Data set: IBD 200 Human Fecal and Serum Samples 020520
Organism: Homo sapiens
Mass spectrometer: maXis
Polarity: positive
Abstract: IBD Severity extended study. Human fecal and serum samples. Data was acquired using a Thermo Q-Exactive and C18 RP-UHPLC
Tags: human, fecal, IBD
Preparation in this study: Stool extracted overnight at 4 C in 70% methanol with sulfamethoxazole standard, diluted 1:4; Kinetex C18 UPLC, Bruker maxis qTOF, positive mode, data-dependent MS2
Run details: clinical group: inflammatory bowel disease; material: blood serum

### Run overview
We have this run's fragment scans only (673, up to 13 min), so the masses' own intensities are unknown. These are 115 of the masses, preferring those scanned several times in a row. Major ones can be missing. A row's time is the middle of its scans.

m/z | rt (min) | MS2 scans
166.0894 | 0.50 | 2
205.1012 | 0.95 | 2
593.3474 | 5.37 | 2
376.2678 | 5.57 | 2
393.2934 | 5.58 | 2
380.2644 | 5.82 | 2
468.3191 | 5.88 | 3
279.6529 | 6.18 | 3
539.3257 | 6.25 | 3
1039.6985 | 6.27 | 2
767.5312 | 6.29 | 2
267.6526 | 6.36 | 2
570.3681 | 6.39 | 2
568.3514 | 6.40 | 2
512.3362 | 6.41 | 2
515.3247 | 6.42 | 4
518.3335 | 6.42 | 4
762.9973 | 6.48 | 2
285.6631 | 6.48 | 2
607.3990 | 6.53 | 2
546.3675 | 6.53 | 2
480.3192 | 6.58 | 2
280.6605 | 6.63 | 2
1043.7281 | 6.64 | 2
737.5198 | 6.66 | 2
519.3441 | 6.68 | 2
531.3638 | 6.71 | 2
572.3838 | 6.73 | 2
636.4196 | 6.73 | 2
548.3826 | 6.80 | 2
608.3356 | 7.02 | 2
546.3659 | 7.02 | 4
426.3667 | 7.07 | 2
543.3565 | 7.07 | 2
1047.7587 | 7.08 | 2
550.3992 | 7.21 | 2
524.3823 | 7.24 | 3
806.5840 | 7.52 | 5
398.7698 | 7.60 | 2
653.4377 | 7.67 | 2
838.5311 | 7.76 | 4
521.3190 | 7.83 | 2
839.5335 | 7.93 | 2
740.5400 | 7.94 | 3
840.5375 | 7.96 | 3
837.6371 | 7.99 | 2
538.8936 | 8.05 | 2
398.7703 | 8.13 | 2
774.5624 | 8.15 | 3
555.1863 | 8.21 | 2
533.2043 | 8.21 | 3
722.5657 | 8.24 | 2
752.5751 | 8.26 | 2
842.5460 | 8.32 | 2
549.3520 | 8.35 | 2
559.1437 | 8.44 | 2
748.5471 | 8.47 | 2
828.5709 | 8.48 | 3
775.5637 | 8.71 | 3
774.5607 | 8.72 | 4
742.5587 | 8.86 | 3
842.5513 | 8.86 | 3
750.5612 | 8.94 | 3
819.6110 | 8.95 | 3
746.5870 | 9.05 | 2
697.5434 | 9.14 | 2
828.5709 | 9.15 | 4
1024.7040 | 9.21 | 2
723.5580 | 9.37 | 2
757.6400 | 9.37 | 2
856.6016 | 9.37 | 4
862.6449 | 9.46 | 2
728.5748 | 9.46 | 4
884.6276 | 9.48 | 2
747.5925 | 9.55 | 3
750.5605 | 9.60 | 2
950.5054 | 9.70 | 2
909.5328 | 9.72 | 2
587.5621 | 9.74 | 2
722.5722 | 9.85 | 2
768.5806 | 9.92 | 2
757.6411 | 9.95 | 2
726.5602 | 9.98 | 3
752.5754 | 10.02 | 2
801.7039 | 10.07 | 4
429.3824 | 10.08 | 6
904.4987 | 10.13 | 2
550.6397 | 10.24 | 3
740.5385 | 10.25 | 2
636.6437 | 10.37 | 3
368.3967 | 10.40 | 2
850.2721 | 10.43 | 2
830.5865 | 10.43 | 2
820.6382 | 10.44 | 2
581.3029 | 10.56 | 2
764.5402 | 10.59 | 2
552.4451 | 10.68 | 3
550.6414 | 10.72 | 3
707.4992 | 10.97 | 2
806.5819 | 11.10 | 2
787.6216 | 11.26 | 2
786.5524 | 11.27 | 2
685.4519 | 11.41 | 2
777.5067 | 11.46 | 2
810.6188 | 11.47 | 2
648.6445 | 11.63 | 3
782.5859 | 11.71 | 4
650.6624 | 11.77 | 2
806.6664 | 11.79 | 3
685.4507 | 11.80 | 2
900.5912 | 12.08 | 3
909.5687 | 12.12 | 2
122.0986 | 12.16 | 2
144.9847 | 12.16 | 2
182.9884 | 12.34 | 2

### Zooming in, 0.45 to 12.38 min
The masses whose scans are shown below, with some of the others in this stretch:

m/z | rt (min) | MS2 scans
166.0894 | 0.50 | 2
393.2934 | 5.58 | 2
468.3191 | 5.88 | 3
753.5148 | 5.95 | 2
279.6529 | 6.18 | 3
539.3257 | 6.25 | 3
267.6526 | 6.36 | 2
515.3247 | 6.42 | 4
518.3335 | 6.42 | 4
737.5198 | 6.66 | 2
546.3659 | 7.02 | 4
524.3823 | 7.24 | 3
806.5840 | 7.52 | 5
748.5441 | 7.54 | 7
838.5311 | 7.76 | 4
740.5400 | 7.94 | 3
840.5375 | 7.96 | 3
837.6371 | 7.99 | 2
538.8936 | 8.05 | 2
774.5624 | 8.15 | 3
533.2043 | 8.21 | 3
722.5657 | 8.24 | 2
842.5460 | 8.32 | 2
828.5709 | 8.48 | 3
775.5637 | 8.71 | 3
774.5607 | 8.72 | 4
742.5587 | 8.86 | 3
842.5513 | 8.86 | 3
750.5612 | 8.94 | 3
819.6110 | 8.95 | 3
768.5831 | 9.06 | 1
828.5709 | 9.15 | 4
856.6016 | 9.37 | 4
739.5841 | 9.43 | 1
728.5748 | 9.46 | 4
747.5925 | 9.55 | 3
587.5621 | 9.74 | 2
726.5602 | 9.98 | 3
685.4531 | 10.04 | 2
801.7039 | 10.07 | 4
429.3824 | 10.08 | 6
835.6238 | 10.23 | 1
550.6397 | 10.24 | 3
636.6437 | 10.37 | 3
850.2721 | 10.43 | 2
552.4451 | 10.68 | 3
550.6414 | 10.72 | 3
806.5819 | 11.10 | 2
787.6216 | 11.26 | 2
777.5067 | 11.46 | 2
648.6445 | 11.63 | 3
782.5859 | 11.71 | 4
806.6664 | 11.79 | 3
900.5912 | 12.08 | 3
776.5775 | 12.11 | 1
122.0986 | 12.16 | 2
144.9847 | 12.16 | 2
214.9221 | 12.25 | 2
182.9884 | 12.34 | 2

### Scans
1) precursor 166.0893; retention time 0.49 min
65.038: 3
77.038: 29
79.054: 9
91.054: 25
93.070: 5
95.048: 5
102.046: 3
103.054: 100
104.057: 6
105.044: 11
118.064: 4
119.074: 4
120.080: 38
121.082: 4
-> [M+H]+ of C9H11NO2; a weak lead is Phenylalanine, NC(Cc1ccccc1)C(=O)O or something close to it. Confidence 0.52.
Peak assignments: 120.080 C8H10N+ (loss of CH2O2); 103.054 C8H7+ (loss of CH5NO2); 95.048 C6H7O+ (loss of C3H5NO); 93.070 C7H9+ (loss of C2H3NO2); 91.054 C7H7+ (loss of C2H5NO2); 79.054 C6H7+ (loss of C3H5NO2); 77.038 C6H5+ (loss of C3H7NO2)
Candidates for C9H11NO2 [M+H]+, with the chance of each: Phenylalanine, NC(Cc1ccccc1)C(=O)O (35%); something else (65%)

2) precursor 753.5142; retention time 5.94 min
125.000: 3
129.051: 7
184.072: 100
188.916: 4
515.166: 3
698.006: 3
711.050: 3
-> Tentative composition C41H74N2O8P+. Confidence 0.61.

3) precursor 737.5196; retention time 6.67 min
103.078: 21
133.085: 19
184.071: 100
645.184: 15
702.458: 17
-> Ion C41H74N2O7P+, likely [M+H]+ of C41H73N2O7P; structure open. Confidence 0.74.

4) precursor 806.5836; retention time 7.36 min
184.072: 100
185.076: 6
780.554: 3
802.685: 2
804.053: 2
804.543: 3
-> Tentative composition C43H85NO10P+. A better scan would help confirm this. Confidence 0.77.

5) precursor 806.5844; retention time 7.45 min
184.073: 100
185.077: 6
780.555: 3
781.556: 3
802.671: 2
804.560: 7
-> Ion C43H85NO10P+, likely [M+H]+ of C43H84NO10P; structure open. Confidence 0.74. Class: Glycerophospholipids. A better scan would help confirm this.

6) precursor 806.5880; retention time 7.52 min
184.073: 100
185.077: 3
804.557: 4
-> Ion C43H85NO10P+, likely [M+H]+ of C43H84NO10P; structure open. Confidence 0.84. Class: Glycerophospholipids.

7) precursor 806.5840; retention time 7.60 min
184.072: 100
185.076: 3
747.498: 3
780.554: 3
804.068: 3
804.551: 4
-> Tentative composition C43H85NO10P+. A better scan would help confirm this. Confidence 0.79.

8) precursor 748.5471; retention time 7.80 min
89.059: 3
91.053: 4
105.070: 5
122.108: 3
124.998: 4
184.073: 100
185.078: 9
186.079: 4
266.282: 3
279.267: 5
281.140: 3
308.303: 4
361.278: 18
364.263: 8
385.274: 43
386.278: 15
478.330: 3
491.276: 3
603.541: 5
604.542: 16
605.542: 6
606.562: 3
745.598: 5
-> Tentative composition C40H79NO9P+. Confidence 0.61.
Peak assignments: 604.542 C35H75NO4P+ (loss of C5H4O5); 279.267 C19H35O+; 105.070 C8H9+; 91.053 C7H7+

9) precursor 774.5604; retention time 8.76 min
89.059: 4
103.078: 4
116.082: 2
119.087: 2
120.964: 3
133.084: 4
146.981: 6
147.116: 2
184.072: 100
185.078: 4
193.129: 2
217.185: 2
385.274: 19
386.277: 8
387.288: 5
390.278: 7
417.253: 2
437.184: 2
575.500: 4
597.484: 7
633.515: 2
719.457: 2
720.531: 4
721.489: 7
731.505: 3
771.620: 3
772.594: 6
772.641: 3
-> Tentative composition C42H81NO9P+. Confidence 0.56.
Peak assignments: 387.288 C25H39O3+

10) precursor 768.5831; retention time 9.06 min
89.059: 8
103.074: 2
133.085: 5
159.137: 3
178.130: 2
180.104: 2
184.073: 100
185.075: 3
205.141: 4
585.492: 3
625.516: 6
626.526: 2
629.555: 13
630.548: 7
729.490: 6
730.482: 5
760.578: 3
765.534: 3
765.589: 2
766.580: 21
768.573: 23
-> Tentative composition C44H83NO7P+. Confidence 0.56.
Peak assignments: 630.548 C40H72NO4+ (loss of C4H11O3P)

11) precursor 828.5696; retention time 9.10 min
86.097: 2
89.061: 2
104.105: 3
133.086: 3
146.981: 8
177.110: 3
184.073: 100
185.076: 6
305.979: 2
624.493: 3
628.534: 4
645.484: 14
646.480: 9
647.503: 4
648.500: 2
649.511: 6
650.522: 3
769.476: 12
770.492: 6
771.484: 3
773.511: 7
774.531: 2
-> Tentative composition C45H83NO10P+. Confidence 0.51.
Peak assignments: 770.492 C41H73NO10P+ (loss of C4H10)

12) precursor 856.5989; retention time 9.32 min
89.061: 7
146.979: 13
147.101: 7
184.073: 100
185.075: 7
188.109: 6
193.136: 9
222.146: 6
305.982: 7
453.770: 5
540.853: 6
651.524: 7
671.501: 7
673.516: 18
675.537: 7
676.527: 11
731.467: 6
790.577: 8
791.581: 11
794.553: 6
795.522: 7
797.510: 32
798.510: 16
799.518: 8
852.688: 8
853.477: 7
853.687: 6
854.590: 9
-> Tentative composition C47H89KNNaO6P+. This ion alone may not settle the call. Confidence 0.67.
Peak assignments: 798.510 C43H79KNNaO6P+ (loss of C4H10); 731.467 C39H74KNaO6P+ (loss of C8H15N); 222.146 C11H21NNaO2+; 147.101 C7H15O3+

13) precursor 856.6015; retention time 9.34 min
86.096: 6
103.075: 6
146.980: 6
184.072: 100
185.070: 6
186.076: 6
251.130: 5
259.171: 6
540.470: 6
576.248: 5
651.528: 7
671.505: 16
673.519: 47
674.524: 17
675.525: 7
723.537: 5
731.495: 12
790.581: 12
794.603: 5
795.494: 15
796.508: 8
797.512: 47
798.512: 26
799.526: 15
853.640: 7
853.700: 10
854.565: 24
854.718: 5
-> Tentative composition C47H89KNNaO6P+. This ion alone may not settle the call. Confidence 0.58.
Peak assignments: 798.512 C43H79KNNaO6P+ (loss of C4H10); 259.171 C17H23O2+; 103.075 C5H11O2+; 86.096 C5H12N+

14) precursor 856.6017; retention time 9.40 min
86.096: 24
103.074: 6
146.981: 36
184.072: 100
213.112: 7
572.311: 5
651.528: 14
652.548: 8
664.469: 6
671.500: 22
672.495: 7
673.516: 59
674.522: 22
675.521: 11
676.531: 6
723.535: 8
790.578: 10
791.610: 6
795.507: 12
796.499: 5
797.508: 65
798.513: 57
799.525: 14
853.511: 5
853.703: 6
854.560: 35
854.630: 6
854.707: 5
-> Tentative composition C47H89KNNaO6P+. This ion alone may not settle the call. Confidence 0.73.
Peak assignments: 798.513 C43H79KNNaO6P+ (loss of C4H10); 791.610 C46H89KO5P+ (loss of CNNaO); 146.981 C2H5NaO4P+; 103.074 C5H11O2+; 86.096 C5H12N+

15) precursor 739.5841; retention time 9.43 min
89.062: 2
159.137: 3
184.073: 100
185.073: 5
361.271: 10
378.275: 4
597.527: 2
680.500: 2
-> A weak lead: SM 37:4;O2, C42H79N2O6P, [M+H]+. Confidence 0.68.

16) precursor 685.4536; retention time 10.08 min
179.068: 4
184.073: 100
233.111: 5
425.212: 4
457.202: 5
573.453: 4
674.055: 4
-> A weak lead: PC 28:5, C36H62NO8P, [M+NH4]+. Confidence 0.59.
Peak assignments: 457.202 C22H34O8P+

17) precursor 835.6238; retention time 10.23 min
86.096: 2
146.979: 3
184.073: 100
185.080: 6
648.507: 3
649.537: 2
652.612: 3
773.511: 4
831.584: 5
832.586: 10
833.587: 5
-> Ion C48H88N2O7P+, likely [M+NH4]+ of C48H84NO7P; structure open. Confidence 0.80.
Peak assignments: 185.080 C9H13O4+

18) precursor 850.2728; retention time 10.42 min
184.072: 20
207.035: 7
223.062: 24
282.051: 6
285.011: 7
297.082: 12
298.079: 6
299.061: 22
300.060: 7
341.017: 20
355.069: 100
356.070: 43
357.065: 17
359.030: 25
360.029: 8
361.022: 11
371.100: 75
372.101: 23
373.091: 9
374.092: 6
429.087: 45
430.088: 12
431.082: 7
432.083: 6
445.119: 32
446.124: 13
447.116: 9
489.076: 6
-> Reads as siloxane background ion. Confidence 0.95.

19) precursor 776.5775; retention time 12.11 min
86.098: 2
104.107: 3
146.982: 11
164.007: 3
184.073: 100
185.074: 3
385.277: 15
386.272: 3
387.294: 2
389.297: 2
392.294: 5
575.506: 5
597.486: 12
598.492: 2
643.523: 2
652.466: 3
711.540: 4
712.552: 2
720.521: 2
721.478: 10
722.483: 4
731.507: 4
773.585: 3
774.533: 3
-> Tentative composition C42H83NO9P+. Confidence 0.62.
Peak assignments: 575.506 C37H67O4+

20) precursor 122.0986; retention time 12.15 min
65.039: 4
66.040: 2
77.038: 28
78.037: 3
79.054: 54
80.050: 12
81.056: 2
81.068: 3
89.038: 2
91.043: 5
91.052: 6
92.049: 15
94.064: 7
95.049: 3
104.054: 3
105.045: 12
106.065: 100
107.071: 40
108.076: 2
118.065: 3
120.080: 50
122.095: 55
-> Ion C8H12N+, likely [M+H]+ of C8H11N; structure open. Confidence 0.88.
Peak assignments: 122.095 C8H12N+ (precursor); 106.065 C7H8N+ (loss of CH4); 94.064 C6H8N+ (loss of C2H4); 92.049 C6H6N+ (loss of C2H6); 80.050 C5H6N+ (loss of C3H6); 79.054 C6H7+ (loss of C2H5N); 77.038 C6H5+ (loss of C2H7N); 65.039 C5H5+ (loss of C3H7N)
Candidates for C8H11N [M+H]+, with the chance of each: 2,4,6-Trimethylpyridine, Cc1cc(C)nc(C)c1 (25%); 2,4-Dimethylaniline, Cc1ccc(N)c(C)c1 (7%); N,N-Dimethylaniline, CN(C)c1ccccc1 (4%); something else (64%)

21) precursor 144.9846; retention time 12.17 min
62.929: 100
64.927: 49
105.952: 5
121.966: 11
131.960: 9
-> Reads as inorganic or metal-containing ion. Confidence 0.80.

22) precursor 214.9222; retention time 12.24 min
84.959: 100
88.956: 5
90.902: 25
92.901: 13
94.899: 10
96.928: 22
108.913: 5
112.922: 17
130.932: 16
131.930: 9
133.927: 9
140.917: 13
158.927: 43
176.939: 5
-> Reads as inorganic or metal-containing ion. Confidence 0.80.

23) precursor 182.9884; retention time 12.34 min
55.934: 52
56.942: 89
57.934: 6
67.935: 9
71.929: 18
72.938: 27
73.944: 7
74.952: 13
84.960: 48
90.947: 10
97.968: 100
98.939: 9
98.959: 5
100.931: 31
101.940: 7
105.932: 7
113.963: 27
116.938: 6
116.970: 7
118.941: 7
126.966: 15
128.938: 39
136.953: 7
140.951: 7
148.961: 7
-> Reads as inorganic or metal-containing ion. Confidence 0.80.

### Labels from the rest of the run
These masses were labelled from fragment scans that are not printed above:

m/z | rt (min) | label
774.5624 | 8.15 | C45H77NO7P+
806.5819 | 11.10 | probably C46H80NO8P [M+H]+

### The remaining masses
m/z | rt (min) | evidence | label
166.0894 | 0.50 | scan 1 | tentatively Phenylalanine or an isomer, C9H11NO2 [M+H]+
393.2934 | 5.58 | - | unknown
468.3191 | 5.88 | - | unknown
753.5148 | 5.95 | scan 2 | tentatively C41H74N2O8P+
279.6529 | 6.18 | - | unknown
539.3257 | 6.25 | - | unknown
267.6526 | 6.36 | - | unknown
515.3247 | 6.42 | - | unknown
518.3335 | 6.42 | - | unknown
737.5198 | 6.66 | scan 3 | probably C41H73N2O7P [M+H]+
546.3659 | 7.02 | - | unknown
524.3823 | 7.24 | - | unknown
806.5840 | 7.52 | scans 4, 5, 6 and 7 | probably C43H84NO10P [M+H]+
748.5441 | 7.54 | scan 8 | tentatively C40H79NO9P+
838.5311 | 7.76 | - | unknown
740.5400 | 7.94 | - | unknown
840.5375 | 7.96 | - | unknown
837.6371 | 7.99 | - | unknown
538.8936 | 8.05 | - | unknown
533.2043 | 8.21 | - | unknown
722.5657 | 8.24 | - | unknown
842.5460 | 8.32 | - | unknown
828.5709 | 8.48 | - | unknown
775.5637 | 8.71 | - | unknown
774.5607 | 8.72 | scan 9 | tentatively C42H81NO9P+
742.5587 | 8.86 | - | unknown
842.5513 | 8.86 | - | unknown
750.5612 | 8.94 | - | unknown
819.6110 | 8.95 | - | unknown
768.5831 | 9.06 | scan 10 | tentatively C44H83NO7P+
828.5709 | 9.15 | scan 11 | tentatively C45H83NO10P+
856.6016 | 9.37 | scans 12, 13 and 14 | tentatively C47H89KNNaO6P+
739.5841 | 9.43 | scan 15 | tentatively SM 37:4;O2, C42H79N2O6P [M+H]+
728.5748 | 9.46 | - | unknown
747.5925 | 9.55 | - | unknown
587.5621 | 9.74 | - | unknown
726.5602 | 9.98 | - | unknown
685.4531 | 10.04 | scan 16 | tentatively PC 28:5, C36H62NO8P [M+NH4]+
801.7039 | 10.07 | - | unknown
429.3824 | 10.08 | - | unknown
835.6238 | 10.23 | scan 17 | probably C48H84NO7P [M+NH4]+
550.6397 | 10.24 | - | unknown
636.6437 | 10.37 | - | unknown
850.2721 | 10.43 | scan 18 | probably a siloxane background ion
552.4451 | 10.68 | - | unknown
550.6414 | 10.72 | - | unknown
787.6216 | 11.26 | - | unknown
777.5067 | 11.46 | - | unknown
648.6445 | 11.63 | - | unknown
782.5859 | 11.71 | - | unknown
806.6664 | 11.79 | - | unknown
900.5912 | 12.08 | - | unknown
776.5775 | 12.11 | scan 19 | tentatively C42H83NO9P+
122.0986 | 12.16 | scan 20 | probably C8H11N [M+H]+
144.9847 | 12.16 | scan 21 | probably an inorganic or metal-containing ion
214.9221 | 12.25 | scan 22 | probably an inorganic or metal-containing ion
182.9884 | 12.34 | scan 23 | probably an inorganic or metal-containing ion